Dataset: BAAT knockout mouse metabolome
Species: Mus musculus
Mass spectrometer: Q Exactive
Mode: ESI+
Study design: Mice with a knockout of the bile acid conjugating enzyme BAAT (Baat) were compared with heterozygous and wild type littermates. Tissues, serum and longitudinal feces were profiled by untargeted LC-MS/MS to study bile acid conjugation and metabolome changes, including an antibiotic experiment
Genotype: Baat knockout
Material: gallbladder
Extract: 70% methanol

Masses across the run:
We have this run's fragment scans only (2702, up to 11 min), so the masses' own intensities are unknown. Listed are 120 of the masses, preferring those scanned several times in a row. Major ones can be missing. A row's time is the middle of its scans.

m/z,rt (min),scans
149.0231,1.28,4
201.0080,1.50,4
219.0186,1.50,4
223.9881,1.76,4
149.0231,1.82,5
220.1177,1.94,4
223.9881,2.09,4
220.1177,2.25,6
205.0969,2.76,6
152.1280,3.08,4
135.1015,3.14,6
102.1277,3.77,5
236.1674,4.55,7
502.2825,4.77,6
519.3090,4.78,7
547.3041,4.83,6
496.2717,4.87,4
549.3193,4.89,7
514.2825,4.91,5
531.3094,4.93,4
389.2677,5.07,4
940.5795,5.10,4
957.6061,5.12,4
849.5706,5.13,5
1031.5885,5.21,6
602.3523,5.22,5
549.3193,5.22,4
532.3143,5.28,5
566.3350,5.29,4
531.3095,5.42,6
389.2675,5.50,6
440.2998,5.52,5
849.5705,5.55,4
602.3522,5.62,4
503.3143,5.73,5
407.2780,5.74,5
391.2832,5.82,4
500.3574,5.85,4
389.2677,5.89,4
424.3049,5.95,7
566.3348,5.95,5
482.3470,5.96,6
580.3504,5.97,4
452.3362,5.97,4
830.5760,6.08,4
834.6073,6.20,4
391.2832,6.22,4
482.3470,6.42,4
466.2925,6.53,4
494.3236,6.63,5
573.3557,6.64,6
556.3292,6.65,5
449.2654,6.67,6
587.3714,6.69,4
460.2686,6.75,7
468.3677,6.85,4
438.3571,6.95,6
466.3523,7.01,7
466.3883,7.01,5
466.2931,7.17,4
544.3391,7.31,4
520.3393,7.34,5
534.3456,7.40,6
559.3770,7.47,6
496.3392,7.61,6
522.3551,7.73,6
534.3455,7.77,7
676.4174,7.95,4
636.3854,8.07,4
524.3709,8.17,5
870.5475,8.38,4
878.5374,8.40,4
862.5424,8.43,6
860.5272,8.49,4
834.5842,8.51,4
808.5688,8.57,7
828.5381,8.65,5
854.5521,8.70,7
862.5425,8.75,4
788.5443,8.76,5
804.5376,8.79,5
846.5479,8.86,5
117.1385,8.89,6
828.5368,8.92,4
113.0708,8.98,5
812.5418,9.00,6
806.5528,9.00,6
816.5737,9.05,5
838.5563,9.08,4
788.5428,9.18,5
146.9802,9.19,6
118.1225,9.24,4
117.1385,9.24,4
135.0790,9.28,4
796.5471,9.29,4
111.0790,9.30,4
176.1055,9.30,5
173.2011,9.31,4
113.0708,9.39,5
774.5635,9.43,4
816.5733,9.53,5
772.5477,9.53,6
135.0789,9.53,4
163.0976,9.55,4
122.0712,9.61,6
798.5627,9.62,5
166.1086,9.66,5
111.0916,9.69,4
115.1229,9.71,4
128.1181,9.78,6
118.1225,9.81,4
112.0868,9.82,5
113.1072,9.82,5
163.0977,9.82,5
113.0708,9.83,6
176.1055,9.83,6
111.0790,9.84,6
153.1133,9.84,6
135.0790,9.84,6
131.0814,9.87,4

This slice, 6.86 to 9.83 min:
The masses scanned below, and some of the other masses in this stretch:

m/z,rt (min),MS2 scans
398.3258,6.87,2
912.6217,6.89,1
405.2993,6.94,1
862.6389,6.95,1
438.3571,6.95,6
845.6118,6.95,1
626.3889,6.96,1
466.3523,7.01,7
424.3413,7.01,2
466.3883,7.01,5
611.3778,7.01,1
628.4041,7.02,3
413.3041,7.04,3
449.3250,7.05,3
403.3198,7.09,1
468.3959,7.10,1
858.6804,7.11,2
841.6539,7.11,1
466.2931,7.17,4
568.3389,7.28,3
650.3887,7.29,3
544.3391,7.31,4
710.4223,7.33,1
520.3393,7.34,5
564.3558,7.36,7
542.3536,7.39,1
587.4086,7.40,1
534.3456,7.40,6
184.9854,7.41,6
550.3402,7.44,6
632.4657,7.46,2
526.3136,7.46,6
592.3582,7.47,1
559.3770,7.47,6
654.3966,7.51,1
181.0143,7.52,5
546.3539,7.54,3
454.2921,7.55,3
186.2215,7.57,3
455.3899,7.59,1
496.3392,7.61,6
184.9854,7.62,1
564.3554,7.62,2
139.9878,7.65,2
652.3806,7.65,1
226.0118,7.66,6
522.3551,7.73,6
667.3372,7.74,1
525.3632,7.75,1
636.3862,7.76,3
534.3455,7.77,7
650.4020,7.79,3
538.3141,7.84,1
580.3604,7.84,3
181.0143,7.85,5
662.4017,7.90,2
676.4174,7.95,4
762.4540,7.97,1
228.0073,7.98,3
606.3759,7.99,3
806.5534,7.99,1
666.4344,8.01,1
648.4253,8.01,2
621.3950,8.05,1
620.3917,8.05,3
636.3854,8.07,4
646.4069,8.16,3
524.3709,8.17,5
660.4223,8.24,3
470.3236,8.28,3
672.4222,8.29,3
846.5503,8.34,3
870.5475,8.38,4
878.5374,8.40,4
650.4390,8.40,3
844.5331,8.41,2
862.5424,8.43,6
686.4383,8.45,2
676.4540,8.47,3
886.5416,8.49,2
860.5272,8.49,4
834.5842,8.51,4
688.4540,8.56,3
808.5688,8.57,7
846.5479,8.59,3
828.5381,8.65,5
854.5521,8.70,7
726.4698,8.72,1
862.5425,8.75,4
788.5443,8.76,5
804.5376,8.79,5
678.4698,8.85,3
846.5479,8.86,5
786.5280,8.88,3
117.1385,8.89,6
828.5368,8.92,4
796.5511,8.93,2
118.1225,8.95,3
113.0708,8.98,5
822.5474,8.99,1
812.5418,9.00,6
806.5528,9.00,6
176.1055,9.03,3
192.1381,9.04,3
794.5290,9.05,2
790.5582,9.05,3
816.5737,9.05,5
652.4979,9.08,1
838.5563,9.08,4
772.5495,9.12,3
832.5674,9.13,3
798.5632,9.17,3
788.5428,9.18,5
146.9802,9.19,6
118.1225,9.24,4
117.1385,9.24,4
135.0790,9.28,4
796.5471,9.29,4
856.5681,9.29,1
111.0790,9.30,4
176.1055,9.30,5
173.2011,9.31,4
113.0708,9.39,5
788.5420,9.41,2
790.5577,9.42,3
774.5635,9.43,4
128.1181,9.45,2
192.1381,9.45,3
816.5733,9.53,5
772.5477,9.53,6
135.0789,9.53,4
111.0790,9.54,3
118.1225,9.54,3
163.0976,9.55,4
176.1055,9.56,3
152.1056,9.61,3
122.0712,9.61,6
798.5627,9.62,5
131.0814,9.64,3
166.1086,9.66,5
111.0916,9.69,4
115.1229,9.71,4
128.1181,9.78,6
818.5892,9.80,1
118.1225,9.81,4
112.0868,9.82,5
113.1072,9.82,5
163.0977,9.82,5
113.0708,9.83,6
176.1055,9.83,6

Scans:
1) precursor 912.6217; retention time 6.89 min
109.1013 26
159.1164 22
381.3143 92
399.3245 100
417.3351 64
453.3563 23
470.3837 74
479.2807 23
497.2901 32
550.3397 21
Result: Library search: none. No formula scored well. Fragments with one fitting formula: 159.1164 C12H15+, 109.1013 C8H13+.

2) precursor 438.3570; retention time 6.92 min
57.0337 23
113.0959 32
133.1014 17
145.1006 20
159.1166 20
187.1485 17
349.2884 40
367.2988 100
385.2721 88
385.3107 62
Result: Ion C26H48NO4+, likely [M+NH4]+ of C26H44O4; structure open. Estimated probability 0.92. Class: Steroids and steroid derivatives.
Peak formulas, by exact mass: 57.0337: C3H5O+; 113.0959: C7H13O+; 133.1014: C10H13+; 145.1006: C11H13+; 159.1166: C12H15+; 187.1485: C14H19+; 349.2884: C26H37+; 367.2988: C26H39O+; 385.3107: C26H41O2+ (loss of 2 H2O + NH3)
Structure candidates for C26H44O4 [M+NH4]+, most likely first: CCC(=O)CCC(C)C1CCC2C3C(O)CC4CC(O)CCC4(C)C3CC(O)C12C (0.45); CC(C=O)CC(C)C1CCC2C3C(O)C(C)C4CC(O)CCC4(C)C3CC(O)C12C (0.04); CC(=O)CCC(C)C1CCC2C3C(O)CC4(C)CC(O)CCC4(C)C3CC(O)C12C (0.04); something else (0.47)

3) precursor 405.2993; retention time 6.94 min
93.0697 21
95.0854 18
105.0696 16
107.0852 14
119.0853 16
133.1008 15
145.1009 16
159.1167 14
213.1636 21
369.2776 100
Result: Ion formula C25H41O4+; adduct and structure open. Estimated probability 1.00.
Peak formulas, by exact mass: 93.0697: C7H9+; 95.0854: C7H11+; 105.0696: C8H9+; 107.0852: C8H11+; 119.0853: C9H11+; 133.1008: C10H13+; 145.1009: C11H13+; 159.1167: C12H15+; 213.1636: C16H21+; 369.2776: C25H37O2+ (loss of 2 H2O)

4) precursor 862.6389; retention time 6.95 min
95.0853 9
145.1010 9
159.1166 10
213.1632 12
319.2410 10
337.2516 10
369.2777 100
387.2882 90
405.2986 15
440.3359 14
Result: [2M+NH4]+ of C25H42O5; a weak lead is Cholic Acid, Methyl Ester, COC(=O)CCC(C)C1CCC2C3C(O)CC4CC(O)CCC4(C)C3CC(O)C12C or something close to it. Another ion of the same compound would help confirm this. Estimated probability 0.58.
Peak formulas, by exact mass: 95.0853: C7H11+; 145.1010: C11H13+; 159.1166: C12H15+; 213.1632: C16H21+; 319.2410: C24H31+; 337.2516: C24H33O+; 369.2777: C25H37O2+; 387.2882: C25H39O3+; 405.2986: C25H41O4+; 440.3359: C25H46NO5+

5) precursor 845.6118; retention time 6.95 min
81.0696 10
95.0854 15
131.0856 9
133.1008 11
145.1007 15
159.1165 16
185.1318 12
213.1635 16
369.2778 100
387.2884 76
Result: Appears at about the same time as scan 4, and together they fit one molecule, C25H42O5, as [2M+NH4]+ there and [2M+H]+ here. So this ion is probably C50H85O10+.
Peak formulas, by exact mass: 81.0696: C6H9+; 95.0854: C7H11+; 131.0856: C10H11+; 133.1008: C10H13+; 145.1007: C11H13+; 159.1165: C12H15+; 185.1318: C14H17+; 213.1635: C16H21+; 369.2778: C25H37O2+; 387.2884: C25H39O3+

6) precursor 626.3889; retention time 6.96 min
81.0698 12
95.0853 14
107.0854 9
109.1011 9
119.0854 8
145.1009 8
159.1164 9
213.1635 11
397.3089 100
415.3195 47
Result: Ion C33H56NO10+, likely [M+NH4]+ of C33H52O10; structure open. Estimated probability 0.93. Class: Steroids and steroid derivatives.
Peak formulas, by exact mass: 81.0698: C6H9+; 95.0853: C7H11+; 107.0854: C8H11+; 109.1011: C8H13+; 119.0854: C9H11+; 145.1009: C11H13+; 159.1164: C12H15+; 213.1635: C16H21+; 397.3089: C27H41O2+; 415.3195: C27H43O3+

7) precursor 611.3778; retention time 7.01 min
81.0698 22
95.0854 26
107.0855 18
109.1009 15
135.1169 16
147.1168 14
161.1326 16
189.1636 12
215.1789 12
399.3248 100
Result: Ion formula C33H55O10+; adduct and structure open. Estimated probability 0.98.
Peak formulas, by exact mass: 81.0698: C6H9+; 95.0854: C7H11+; 107.0855: C8H11+; 109.1009: C8H13+; 135.1169: C10H15+; 147.1168: C11H15+; 161.1326: C12H17+; 189.1636: C14H21+; 215.1789: C16H23+; 399.3248: C27H43O2+

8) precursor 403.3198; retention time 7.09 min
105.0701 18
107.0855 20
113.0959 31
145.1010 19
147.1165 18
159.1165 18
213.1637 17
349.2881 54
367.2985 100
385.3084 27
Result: Ion formula C26H43O3+; adduct and structure open. Estimated probability 1.00. Class: Steroids and steroid derivatives.
Peak formulas, by exact mass: 105.0701: C8H9+; 107.0855: C8H11+; 113.0959: C7H13O+; 145.1010: C11H13+; 147.1165: C11H15+; 159.1165: C12H15+; 213.1637: C16H21+; 349.2881: C26H37+ (loss of 3 H2O); 367.2985: C26H39O+ (loss of 2 H2O); 385.3084: C26H41O2+ (loss of H2O)

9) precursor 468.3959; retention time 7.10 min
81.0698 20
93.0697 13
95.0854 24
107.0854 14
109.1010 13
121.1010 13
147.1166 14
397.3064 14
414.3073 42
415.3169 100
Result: Ion C26H51N4O3+, likely [M+H]+ of C26H50N4O3; structure open. What was isolated is the M+1 isotope of that ion. Estimated probability 0.82.

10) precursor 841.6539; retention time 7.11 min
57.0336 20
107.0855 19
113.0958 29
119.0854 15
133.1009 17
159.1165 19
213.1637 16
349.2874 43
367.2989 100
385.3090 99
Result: Ion formula C52H89O8+; adduct and structure open. Estimated probability 0.94.
Peak formulas, by exact mass: 57.0336: C3H5O+; 107.0855: C8H11+; 113.0958: C7H13O+; 119.0854: C9H11+; 133.1009: C10H13+; 159.1165: C12H15+; 213.1637: C16H21+; 349.2874: C26H37+; 367.2989: C26H39O+; 385.3090: C26H41O2+

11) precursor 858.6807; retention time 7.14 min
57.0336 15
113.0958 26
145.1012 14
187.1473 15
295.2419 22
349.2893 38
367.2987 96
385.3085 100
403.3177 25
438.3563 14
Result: [2M+NH4]+ of C26H44O4; a weak lead is CCC(=O)CCC(C)C1CCC2C3C(O)CC4CC(O)CCC4(C)C3CC(O)C12C or something close to it. Another ion of the same compound would help confirm this. Estimated probability 0.50.
Peak formulas, by exact mass: 57.0336: C3H5O+; 113.0958: C7H13O+; 145.1012: C11H13+; 187.1473: C14H19+; 295.2419: C22H31+; 349.2893: C26H37+; 367.2987: C26H39O+; 385.3085: C26H41O2+; 438.3563: C26H48NO4+

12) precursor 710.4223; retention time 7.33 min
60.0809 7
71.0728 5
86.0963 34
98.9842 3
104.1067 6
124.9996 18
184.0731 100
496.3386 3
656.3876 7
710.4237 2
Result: [M+H]+ of C34H64NO12P; a weak lead is CCCCCOC(=O)CCCCCCC(=O)OCC(COP(=O)([O-])OCC[N+](C)(C)C)OC(=O)CCCCCCC(=O)OCCCCC or something close to it. Estimated probability 0.52.
Peak formulas, by exact mass: 60.0809: C3H10N+; 86.0963: C5H12N+; 104.1067: C5H14NO+; 124.9996: C2H6O4P+; 184.0731: C5H15NO4P+; 710.4237: C34H65NO12P+ (precursor)
Structure candidates for C34H64NO12P [M+H]+, most likely first: CCCCCOC(=O)CCCCCCC(=O)OCC(COP(=O)([O-])OCC[N+](C)(C)C)OC(=O)CCCCCCC(=O)OCCCCC (0.26); CCCCCCCCOC(=O)CCCCCCCC(=O)OCC(COP(=O)([O-])OCC[N+](C)(C)C)OC(=O)CCCCCCCC(=O)O (in silico) (0.03); something else (0.71)

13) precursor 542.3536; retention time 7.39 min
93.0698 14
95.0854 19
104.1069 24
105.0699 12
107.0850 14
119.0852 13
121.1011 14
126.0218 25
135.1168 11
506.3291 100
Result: Ion C29H52NO6S+, likely [M+H]+ of C29H51NO6S; structure open. Estimated probability 0.71. Class: Steroids and steroid derivatives.
Peak formulas, by exact mass: 93.0698: C7H9+; 95.0854: C7H11+; 104.1069: C5H14NO+; 105.0699: C8H9+; 107.0850: C8H11+; 119.0852: C9H11+; 121.1011: C9H13+; 126.0218: C2H8NO3S+; 135.1168: C10H15+; 506.3291: C29H48NO4S+ (loss of 2 H2O)
Structure candidates for C29H51NO6S [M+H]+, most likely first: 3alpha,7alpha-dihydroxy-5beta-cholestan-26-oyl taurine, CC(CCCC(C)C1CCC2C3C(O)CC4CC(O)CCC4(C)C3CCC12C)C(=O)NCCS(=O)(=O)O (0.19); CC(CCCCCC(=O)NCCS(=O)(=O)O)C1CCC2C3CCC4CC(O)CCC4(C)C3CC(O)C12C (in silico) (0.04); something else (0.77)

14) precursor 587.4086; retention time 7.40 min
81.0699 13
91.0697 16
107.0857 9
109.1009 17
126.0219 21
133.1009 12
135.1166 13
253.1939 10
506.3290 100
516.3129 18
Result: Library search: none. No formula scored well. Fragments with one fitting formula: 135.1166 C10H15+, 133.1009 C10H13+, 109.1009 C8H13+, 107.0857 C8H11+, 81.0699 C6H9+.

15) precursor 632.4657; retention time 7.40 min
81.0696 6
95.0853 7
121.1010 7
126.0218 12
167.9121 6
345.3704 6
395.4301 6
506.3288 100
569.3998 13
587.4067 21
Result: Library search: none. No formula scored well. Losses from the precursor: C2H7N to 587.4067. Fragments with one fitting formula: 121.1010 C9H13+, 95.0853 C7H11+, 81.0696 C6H9+.

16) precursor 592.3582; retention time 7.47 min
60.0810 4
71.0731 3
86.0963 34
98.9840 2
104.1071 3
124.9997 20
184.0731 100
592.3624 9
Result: Tentative composition C29H55NO9P+. Estimated probability 0.66. Class: Glycerophospholipids.
Peak formulas, by exact mass: 86.0963: C5H12N+; 124.9997: C2H6O4P+; 184.0731: C5H15NO4P+; 592.3624: C29H55NO9P+ (precursor)

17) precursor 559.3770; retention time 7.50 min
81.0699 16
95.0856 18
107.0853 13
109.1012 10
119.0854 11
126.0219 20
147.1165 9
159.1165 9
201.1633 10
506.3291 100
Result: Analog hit: Taurochenodeoxycholic acid | CC(CCC(=O)NCCS(=O)(=O)O)C1CCC2C3C(O)CC4CC(O)CCC4(C)C3CCC12C | [M+NH4]+ | delta +42.0470 | +C3H6. Formula C29H51NO6S, [M+NH4]+. The link is tentative.
Peak formulas, by exact mass: 81.0699: C6H9+; 95.0856: C7H11+; 107.0853: C8H11+; 109.1012: C8H13+; 119.0854: C9H11+; 126.0219: C2H8NO3S+; 147.1165: C11H15+; 159.1165: C12H15+; 201.1633: C15H21+; 506.3291: C29H48NO4S+ (loss of 2 H2O + NH3)

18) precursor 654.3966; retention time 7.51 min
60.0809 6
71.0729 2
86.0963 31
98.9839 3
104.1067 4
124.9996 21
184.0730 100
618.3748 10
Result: Ion formula C31H61NO11P+; adduct and structure open. Another ion of the same compound would help confirm this. Estimated probability 0.95.
Peak formulas, by exact mass: 60.0809: C3H10N+; 86.0963: C5H12N+; 124.9996: C2H6O4P+; 184.0730: C5H15NO4P+; 618.3748: C31H57NO9P+ (loss of 2 H2O)

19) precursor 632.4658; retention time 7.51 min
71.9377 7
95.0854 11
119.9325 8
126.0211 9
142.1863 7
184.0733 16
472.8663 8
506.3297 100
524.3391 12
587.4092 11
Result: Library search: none. No formula scored well. Losses from the precursor: C2H7N to 587.4092. Fragments with one fitting formula: 95.0854 C7H11+.

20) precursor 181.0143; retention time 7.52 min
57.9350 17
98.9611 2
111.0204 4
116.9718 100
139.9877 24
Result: Likely inorganic or metal-containing ion. Estimated probability 0.80.

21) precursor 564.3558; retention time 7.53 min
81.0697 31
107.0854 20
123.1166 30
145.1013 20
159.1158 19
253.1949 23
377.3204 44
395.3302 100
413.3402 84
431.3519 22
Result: Ion C28H54NO8S+, likely [M+NH4]+ of C28H50O8S; structure open. Estimated probability 0.98.
Peak formulas, by exact mass: 81.0697: C6H9+; 107.0854: C8H11+; 123.1166: C9H15+; 145.1013: C11H13+; 159.1158: C12H15+; 253.1949: C19H25+

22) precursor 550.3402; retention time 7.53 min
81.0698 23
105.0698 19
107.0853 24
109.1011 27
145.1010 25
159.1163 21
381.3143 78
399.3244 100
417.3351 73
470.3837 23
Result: Ion formula C27H52NO8S+; adduct and structure open. Estimated probability 0.99. Class: Steroids and steroid derivatives.
Peak formulas, by exact mass: 81.0698: C6H9+; 105.0698: C8H9+; 107.0853: C8H11+; 109.1011: C8H13+; 145.1010: C11H13+; 159.1163: C12H15+; 470.3837: C27H52NO5+ (loss of SO3)

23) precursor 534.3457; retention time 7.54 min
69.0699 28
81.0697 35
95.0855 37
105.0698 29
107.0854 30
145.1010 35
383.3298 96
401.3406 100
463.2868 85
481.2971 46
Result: Ion formula C27H52NO7S+; adduct and structure open. Estimated probability 0.99.
Peak formulas, by exact mass: 69.0699: C5H9+; 81.0697: C6H9+; 95.0855: C7H11+; 105.0698: C8H9+; 107.0854: C8H11+; 145.1010: C11H13+; 463.2868: C27H43O4S+; 481.2971: C27H45O5S+ (loss of 2 H2O + NH3)

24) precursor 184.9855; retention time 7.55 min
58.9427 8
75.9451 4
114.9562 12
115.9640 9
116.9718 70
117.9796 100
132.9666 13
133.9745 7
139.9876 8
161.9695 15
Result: Likely inorganic or metal-containing ion. Estimated probability 0.80.

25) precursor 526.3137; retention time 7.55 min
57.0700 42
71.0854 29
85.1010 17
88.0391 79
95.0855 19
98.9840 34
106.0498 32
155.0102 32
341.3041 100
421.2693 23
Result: Tentatively the lipid LPS 18:0 (C24H48NO9P, [M+H]+). Estimated probability 0.70.
Peak formulas, by exact mass: 57.0700: C4H9+; 71.0854: C5H11+; 85.1010: C6H13+; 88.0391: C3H6NO2+; 95.0855: C7H11+; 98.9840: H4O4P+; 106.0498: C3H8NO3+; 155.0102: C3H8O5P+; 341.3041: C21H41O3+; 421.2693: C21H42O6P+

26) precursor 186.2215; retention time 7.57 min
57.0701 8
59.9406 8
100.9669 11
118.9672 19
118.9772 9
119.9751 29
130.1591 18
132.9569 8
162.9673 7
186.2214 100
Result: Ion formula C12H28N+; adduct and structure open.

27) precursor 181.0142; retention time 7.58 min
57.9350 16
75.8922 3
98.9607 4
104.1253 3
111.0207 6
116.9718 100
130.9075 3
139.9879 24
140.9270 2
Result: Likely inorganic or metal-containing ion. Estimated probability 0.80.

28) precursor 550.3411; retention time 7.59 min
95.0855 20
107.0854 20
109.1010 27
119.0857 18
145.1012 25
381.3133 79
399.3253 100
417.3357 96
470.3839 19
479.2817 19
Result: Ion formula C27H52NO8S+; adduct and structure open.

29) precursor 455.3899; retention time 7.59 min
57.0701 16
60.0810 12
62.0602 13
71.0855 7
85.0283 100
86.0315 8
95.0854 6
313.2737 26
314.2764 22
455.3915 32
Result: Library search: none. No formula scored well. Fragments with one fitting formula: 95.0854 C7H11+, 85.0283 C4H5O2+, 71.0855 C5H11+, 62.0602 C2H8NO+, 60.0810 C3H10N+, 57.0701 C4H9+. Possible markers: 85.0283 (the acylcarnitine marker).

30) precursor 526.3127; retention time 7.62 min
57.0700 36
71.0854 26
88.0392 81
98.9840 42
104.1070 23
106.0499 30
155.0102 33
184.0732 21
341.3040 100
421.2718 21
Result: Tentatively the lipid LPS 18:0 (C24H48NO9P, [M+H]+). Estimated probability 0.68.
Peak formulas, by exact mass: 57.0700: C4H9+; 71.0854: C5H11+; 88.0392: C3H6NO2+; 98.9840: H4O4P+; 104.1070: C5H14NO+; 106.0499: C3H8NO3+; 155.0102: C3H8O5P+; 184.0732: C5H15NO4P+; 341.3040: C21H41O3+; 421.2718: C21H42O6P+

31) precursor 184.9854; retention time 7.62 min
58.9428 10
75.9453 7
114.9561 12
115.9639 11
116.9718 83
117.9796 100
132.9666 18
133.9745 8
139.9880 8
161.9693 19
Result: Likely inorganic or metal-containing ion. Estimated probability 0.80.

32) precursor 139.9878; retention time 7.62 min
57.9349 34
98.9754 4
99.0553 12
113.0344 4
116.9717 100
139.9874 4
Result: Likely inorganic or metal-containing ion. Estimated probability 0.80.

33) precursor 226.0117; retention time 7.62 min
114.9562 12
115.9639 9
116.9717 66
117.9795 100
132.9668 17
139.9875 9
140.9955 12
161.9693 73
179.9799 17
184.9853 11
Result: Likely inorganic or metal-containing ion. Estimated probability 0.80.

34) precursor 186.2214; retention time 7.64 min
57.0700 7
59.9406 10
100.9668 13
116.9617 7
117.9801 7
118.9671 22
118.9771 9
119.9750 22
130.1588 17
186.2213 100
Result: Ion formula C12H28N+; adduct and structure open.

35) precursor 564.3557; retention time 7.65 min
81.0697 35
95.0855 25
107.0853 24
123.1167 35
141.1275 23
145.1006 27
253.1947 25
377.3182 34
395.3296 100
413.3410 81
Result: Ion C28H54NO8S+, likely [M+NH4]+ of C28H50O8S; structure open. Estimated probability 0.84. Class: Steroids and steroid derivatives.
Peak formulas, by exact mass: 81.0697: C6H9+; 95.0855: C7H11+; 107.0853: C8H11+; 123.1167: C9H15+; 141.1275: C9H17O+; 145.1006: C11H13+; 253.1947: C19H25+
Structure candidates for C28H50O8S [M+NH4]+, most likely first: CC(CCC(C)(O)C(C)(C)OS(=O)(=O)O)C1CCC2C3C(O)CC4CC(O)CCC4(C)C3CC(O)C12C (in silico) (0.13); something else (0.87)

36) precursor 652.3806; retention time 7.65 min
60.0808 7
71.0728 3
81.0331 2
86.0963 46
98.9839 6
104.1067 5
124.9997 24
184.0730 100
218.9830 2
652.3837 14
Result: Tentative composition C31H59NO11P+.
Peak formulas, by exact mass: 60.0808: C3H10N+; 86.0963: C5H12N+; 98.9839: H4O4P+; 104.1067: C5H14NO+; 124.9997: C2H6O4P+; 184.0730: C5H15NO4P+; 652.3837: C31H59NO11P+ (precursor)

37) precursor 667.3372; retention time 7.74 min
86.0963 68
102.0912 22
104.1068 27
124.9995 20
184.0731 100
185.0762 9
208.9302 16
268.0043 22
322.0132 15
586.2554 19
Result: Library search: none. No formula scored well. Fragments with one fitting formula: 104.1068 C5H14NO+, 102.0912 C5H12NO+, 86.0963 C5H12N+. Possible markers: 104.1068 (choline).

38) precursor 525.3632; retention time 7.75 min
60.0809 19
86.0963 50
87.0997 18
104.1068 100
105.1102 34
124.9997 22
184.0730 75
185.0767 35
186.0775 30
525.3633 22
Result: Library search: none. No formula scored well. Fragments with one fitting formula: 104.1068 C5H14NO+, 86.0963 C5H12N+, 60.0809 C3H10N+. Possible markers: 104.1068 (choline).

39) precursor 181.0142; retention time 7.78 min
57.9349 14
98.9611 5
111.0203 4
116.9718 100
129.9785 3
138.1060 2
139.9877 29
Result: Likely inorganic or metal-containing ion. Estimated probability 0.80.

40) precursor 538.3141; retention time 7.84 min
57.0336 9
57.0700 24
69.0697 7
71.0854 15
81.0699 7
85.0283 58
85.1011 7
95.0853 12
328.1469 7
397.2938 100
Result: Ion formula C25H49NO9P+; adduct and structure open. Estimated probability 0.97.
Peak formulas, by exact mass: 57.0336: C3H5O+; 57.0700: C4H9+; 69.0697: C5H9+; 71.0854: C5H11+; 81.0699: C6H9+; 85.0283: C4H5O2+; 85.1011: C6H13+; 95.0853: C7H11+; 397.2938: C23H41O5+

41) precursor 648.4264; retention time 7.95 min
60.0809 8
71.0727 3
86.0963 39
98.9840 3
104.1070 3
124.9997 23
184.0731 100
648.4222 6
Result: Tentative composition C33H63NO9P+.
Peak formulas, by exact mass: 60.0809: C3H10N+; 86.0963: C5H12N+; 124.9997: C2H6O4P+; 184.0731: C5H15NO4P+; 648.4222: C33H63NO9P+ (precursor)

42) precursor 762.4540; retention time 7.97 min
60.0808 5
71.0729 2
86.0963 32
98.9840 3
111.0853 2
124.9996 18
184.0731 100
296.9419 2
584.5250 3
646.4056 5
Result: Tentative composition C38H69NO12P+. Estimated probability 0.83.
Peak formulas, by exact mass: 60.0808: C3H10N+; 86.0963: C5H12N+; 124.9996: C2H6O4P+; 184.0731: C5H15NO4P+; 646.4056: C33H61NO9P+

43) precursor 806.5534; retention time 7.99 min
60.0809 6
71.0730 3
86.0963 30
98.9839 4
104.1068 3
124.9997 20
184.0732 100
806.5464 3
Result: Ion formula C42H81NO11P+; adduct and structure open. Estimated probability 0.96.
Peak formulas, by exact mass: 60.0809: C3H10N+; 86.0963: C5H12N+; 98.9839: H4O4P+; 124.9997: C2H6O4P+; 184.0732: C5H15NO4P+; 806.5464: C42H81NO11P+ (precursor)

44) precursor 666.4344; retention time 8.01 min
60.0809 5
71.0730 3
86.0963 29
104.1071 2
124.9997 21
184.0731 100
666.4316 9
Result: Tentatively the lipid PC 25:1;O2 (C33H64NO10P, [M+H]+). Estimated probability 0.70.
Peak formulas, by exact mass: 60.0809: C3H10N+; 86.0963: C5H12N+; 124.9997: C2H6O4P+; 184.0731: C5H15NO4P+; 666.4316: C33H65NO10P+ (precursor)

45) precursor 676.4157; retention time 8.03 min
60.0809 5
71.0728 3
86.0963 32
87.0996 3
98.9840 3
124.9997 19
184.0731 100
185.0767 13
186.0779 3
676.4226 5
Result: Tentatively the lipid PC 26:3;O2 (C34H62NO10P, [M+H]+). Estimated probability 0.67.
Peak formulas, by exact mass: 60.0809: C3H10N+; 86.0963: C5H12N+; 124.9997: C2H6O4P+; 184.0731: C5H15NO4P+; 676.4226: C34H63NO10P+ (precursor)

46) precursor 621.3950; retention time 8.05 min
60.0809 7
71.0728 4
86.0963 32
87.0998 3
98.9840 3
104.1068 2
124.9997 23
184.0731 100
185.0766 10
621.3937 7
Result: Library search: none. No formula scored well. Fragments with one fitting formula: 86.0963 C5H12N+, 60.0809 C3H10N+.

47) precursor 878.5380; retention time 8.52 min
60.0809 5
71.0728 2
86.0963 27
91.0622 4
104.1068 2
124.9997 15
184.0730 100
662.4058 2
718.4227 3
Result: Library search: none. No formula scored well. Fragments with one fitting formula: 86.0963 C5H12N+, 60.0809 C3H10N+.

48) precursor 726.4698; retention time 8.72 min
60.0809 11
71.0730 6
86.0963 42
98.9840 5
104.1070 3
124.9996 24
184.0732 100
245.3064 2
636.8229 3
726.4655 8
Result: Tentative composition C39H69NO9P+. Another ion of the same compound would help confirm this. Estimated probability 0.58.
Peak formulas, by exact mass: 60.0809: C3H10N+; 86.0963: C5H12N+; 98.9840: H4O4P+; 124.9996: C2H6O4P+; 184.0732: C5H15NO4P+; 726.4655: C39H69NO9P+ (precursor)

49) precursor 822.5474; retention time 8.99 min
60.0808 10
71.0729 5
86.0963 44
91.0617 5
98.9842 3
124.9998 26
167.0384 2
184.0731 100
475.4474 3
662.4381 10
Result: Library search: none. No formula scored well. Fragments with one fitting formula: 86.0963 C5H12N+, 60.0808 C3H10N+.

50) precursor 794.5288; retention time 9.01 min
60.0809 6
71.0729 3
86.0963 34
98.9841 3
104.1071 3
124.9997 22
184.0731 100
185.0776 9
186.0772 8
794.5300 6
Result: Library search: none. No formula scored well. Fragments with one fitting formula: 86.0963 C5H12N+, 60.0809 C3H10N+.

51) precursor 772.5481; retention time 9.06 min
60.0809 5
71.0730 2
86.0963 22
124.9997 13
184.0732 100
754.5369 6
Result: Likely the lipid PC 34:3;O (C42H78NO9P, [M+H]+). Estimated probability 0.87.
Peak formulas, by exact mass: 60.0809: C3H10N+; 86.0963: C5H12N+; 124.9997: C2H6O4P+; 184.0732: C5H15NO4P+; 754.5369: C42H77NO8P+ (loss of H2O)

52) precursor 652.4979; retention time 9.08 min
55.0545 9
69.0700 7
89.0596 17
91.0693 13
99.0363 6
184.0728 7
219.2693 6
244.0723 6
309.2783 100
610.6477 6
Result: Ion C34H70NO10+, likely [M+NH4]+ of C34H66O10; structure open. This scan alone may not settle the call. Estimated probability 0.84.
Peak formulas, by exact mass: 55.0545: C4H7+; 69.0700: C5H9+; 309.2783: C20H37O2+
Structure candidates for C34H66O10 [M+NH4]+, most likely first: CCCCCCCCC=CCCCCCCCC(=O)OCCOCCOCCOCCOCCOCCOCCOCCO (0.47); something else (0.53)

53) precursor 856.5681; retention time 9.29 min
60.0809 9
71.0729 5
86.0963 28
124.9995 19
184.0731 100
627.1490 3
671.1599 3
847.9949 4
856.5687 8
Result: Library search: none. No formula scored well. Fragments with one fitting formula: 86.0963 C5H12N+, 60.0809 C3H10N+.

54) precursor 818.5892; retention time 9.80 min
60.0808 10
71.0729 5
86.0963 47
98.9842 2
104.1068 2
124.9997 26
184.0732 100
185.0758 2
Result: Tentatively the lipid PC 36:2;O2 (C44H84NO10P, [M+H]+). Estimated probability 0.68.
Peak formulas, by exact mass: 60.0808: C3H10N+; 86.0963: C5H12N+; 124.9997: C2H6O4P+; 184.0732: C5H15NO4P+

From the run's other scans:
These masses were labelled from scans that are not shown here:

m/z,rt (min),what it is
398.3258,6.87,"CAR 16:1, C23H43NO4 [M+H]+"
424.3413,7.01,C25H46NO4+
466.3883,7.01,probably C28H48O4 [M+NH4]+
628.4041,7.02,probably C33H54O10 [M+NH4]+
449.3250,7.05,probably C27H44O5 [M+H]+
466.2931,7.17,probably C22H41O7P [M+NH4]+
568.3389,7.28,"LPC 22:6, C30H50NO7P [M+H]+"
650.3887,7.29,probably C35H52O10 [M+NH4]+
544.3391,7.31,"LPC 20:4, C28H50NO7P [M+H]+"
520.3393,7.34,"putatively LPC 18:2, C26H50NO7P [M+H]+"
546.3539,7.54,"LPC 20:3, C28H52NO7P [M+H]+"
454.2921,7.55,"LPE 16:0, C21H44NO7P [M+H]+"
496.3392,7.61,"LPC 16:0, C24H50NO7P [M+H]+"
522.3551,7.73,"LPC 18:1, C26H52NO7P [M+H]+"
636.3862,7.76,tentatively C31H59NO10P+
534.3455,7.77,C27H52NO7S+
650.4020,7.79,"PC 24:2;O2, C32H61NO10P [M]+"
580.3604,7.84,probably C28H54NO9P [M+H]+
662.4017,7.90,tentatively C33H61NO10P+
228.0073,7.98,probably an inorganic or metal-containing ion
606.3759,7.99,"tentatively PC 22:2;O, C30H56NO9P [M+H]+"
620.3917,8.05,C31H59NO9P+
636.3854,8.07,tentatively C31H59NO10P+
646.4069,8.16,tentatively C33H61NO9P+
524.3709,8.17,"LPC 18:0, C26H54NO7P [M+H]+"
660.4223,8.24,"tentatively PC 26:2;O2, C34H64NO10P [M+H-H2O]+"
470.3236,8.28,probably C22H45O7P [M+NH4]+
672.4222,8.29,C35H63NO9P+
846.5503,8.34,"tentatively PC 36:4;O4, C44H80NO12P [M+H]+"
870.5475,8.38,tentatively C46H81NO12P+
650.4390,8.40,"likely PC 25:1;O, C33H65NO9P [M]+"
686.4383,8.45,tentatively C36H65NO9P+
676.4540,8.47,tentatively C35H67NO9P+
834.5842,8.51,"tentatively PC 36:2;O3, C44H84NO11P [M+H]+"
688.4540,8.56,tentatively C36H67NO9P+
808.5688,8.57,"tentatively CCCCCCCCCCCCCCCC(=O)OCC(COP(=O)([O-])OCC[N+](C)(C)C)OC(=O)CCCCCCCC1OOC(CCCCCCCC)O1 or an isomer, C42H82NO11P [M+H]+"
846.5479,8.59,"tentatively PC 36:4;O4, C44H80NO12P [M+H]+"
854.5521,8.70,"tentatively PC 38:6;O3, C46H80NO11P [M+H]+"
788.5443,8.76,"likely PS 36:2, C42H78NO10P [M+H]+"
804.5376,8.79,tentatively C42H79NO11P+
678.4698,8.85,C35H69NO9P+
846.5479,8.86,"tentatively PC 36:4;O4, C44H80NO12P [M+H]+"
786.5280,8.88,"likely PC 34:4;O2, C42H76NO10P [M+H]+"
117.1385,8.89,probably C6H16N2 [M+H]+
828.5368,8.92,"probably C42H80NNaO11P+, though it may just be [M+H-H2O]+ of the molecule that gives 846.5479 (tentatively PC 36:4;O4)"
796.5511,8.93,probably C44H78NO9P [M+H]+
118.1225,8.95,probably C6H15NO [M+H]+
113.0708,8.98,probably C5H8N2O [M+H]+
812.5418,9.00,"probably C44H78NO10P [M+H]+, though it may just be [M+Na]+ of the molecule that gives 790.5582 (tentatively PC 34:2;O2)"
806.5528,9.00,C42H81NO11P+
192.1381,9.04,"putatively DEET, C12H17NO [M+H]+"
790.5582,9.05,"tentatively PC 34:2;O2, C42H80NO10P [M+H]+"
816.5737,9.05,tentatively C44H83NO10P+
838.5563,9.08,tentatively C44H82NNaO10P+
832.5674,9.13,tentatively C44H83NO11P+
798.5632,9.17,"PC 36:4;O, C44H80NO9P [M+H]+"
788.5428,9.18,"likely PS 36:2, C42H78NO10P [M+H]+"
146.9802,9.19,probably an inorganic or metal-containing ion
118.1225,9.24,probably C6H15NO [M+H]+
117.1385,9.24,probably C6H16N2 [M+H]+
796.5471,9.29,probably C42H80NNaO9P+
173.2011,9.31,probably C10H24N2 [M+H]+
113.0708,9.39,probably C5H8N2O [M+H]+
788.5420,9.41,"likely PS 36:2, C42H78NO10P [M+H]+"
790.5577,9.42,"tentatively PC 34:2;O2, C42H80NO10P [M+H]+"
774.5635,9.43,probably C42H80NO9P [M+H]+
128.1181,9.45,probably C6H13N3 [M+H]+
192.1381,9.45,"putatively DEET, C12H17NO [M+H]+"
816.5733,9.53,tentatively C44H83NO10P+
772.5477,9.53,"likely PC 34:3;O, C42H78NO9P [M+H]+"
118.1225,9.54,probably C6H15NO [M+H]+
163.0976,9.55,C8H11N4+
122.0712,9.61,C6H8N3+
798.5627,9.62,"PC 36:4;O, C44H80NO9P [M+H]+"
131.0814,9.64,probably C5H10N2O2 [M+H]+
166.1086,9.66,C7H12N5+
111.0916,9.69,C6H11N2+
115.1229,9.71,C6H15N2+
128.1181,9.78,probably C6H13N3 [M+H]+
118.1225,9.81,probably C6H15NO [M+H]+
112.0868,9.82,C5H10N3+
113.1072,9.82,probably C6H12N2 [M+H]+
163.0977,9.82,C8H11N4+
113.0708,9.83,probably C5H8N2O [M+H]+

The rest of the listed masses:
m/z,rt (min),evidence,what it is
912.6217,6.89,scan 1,unknown
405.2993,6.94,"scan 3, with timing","probably [M+H-H2O]+ of the molecule that gives 862.6389 (tentatively Cholic Acid, Methyl Ester or an isomer)"
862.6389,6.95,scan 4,"tentatively Cholic Acid, Methyl Ester or an isomer, C25H42O5 [2M+NH4]+"
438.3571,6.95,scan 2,probably C26H44O4 [M+NH4]+
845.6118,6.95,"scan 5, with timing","probably [2M+H]+ of the molecule that gives 862.6389 (tentatively Cholic Acid, Methyl Ester or an isomer)"
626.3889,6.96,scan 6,probably C33H52O10 [M+NH4]+
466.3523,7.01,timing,probably [M+NH4]+ of the molecule that gives 449.3250 (C27H44O5)
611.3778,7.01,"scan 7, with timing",probably [M+H]+ of the molecule that gives 628.4041 (C33H54O10)
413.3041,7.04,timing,probably [M+H-2H2O]+ of the molecule that gives 449.3250 (C27H44O5)
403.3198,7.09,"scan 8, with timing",probably [M+H-H2O]+ of the molecule that gives 858.6804 (C26H44O4)
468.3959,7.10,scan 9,perhaps an isotope peak of C26H51N4O3+
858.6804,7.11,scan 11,"tentatively CCC(=O)CCC(C)C1CCC2C3C(O)CC4CC(O)CCC4(C)C3CC(O)C12C or an isomer, C26H44O4 [2M+NH4]+"
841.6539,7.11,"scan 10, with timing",probably [2M+H]+ of the molecule that gives 858.6804 (C26H44O4)
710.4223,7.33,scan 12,"tentatively CCCCCOC(=O)CCCCCCC(=O)OCC(COP(=O)([O-])OCC[N+](C)(C)C)OC(=O)CCCCCCC(=O)OCCCCC or an isomer, C34H64NO12P [M+H]+"
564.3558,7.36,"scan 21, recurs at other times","probably C28H50O8S [M+NH4]+ (perhaps background, or a peak's tail)"
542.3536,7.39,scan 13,probably C29H51NO6S [M+H]+
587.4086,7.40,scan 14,unknown
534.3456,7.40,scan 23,C27H52NO7S+
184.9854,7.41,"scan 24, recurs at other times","probably an inorganic or metal-containing ion (perhaps background, or a peak's tail)"
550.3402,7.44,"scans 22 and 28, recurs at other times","C27H52NO8S+ (perhaps background, or a peak's tail)"
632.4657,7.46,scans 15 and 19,unknown
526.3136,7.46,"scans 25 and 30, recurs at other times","tentatively LPS 18:0, C24H48NO9P [M+H]+ (perhaps background, or a peak's tail)"
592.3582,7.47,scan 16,tentatively C29H55NO9P+
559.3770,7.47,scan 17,probably C29H51NO6S [M+NH4]+
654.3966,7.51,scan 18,probably C31H61NO11P+
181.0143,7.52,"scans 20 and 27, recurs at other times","probably an inorganic or metal-containing ion (perhaps background, or a peak's tail)"
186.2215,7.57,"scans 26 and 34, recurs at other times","probably C12H28N+ (perhaps background, or a peak's tail)"
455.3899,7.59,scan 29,unknown
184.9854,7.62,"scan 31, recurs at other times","probably an inorganic or metal-containing ion (perhaps background, or a peak's tail)"
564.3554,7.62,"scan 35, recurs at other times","probably C28H50O8S [M+NH4]+ (perhaps background, or a peak's tail)"
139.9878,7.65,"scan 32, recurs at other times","probably an inorganic or metal-containing ion (perhaps background, or a peak's tail)"
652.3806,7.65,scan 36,tentatively C31H59NO11P+
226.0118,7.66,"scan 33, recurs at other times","probably an inorganic or metal-containing ion (perhaps background, or a peak's tail)"
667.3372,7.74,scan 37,unknown
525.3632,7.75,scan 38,unknown
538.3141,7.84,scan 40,C25H49NO9P+
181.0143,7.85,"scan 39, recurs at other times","probably an inorganic or metal-containing ion (perhaps background, or a peak's tail)"
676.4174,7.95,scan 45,"tentatively PC 26:3;O2, C34H62NO10P [M+H]+"
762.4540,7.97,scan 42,tentatively C38H69NO12P+
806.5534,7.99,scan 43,C42H81NO11P+
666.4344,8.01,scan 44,"tentatively PC 25:1;O2, C33H64NO10P [M+H]+"
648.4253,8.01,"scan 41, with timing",probably [M+H-H2O]+ of the molecule that gives 666.4344 (tentatively PC 25:1;O2)
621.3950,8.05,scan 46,unknown
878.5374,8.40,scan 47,unknown
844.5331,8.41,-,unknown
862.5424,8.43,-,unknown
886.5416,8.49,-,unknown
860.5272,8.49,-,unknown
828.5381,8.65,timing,probably [M+H-H2O]+ of the molecule that gives 846.5479 (tentatively PC 36:4;O4)
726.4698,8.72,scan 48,tentatively C39H69NO9P+
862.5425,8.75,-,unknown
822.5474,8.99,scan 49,unknown
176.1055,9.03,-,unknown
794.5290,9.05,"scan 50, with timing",probably [M+Na]+ of the molecule that gives 772.5495 (likely PC 34:3;O)
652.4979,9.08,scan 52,probably C34H66O10 [M+NH4]+
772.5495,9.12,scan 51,"likely PC 34:3;O, C42H78NO9P [M+H]+"
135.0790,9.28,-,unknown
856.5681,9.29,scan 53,unknown
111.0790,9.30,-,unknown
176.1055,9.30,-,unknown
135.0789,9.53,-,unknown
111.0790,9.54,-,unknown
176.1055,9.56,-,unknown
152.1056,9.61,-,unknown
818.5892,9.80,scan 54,"tentatively PC 36:2;O2, C44H84NO10P [M+H]+"
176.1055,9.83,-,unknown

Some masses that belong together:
- At 6.95 min, 3 masses probably come from one molecule, tentatively Cholic Acid, Methyl Ester or an isomer (C25H42O5): 862.6389 [2M+NH4]+, 405.2993 [M+H-H2O]+ and 845.6118 [2M+H]+.
- At 7.02 min, 2 masses probably come from one molecule, C33H54O10: 628.4041 [M+NH4]+ and 611.3778 [M+H]+.
- At 7.05 min, 3 masses probably come from one molecule, C27H44O5: 449.3250 [M+H]+, 466.3523 [M+NH4]+ and 413.3041 [M+H-2H2O]+.
- At 7.11 min, 3 masses probably come from one molecule, tentatively CCC(=O)CCC(C)C1CCC2C3C(O)CC4CC(O)CCC4(C)C3CC(O)C12C or an isomer (C26H44O4): 858.6804 [2M+NH4]+, 403.3198 [M+H-H2O]+ and 841.6539 [2M+H]+.
- At 8.01 min, 2 masses probably come from one molecule, tentatively PC 25:1;O2 (C33H64NO10P): 666.4344 [M+H]+ and 648.4253 [M+H-H2O]+.
- At 8.59 min, 2 masses probably come from one molecule, tentatively PC 36:4;O4 (C44H80NO12P): 846.5479 [M+H]+ and 828.5381 [M+H-H2O]+.
- At 9.12 min, 2 masses probably come from one molecule, likely PC 34:3;O (C42H78NO9P): 772.5495 [M+H]+ and 794.5290 [M+Na]+.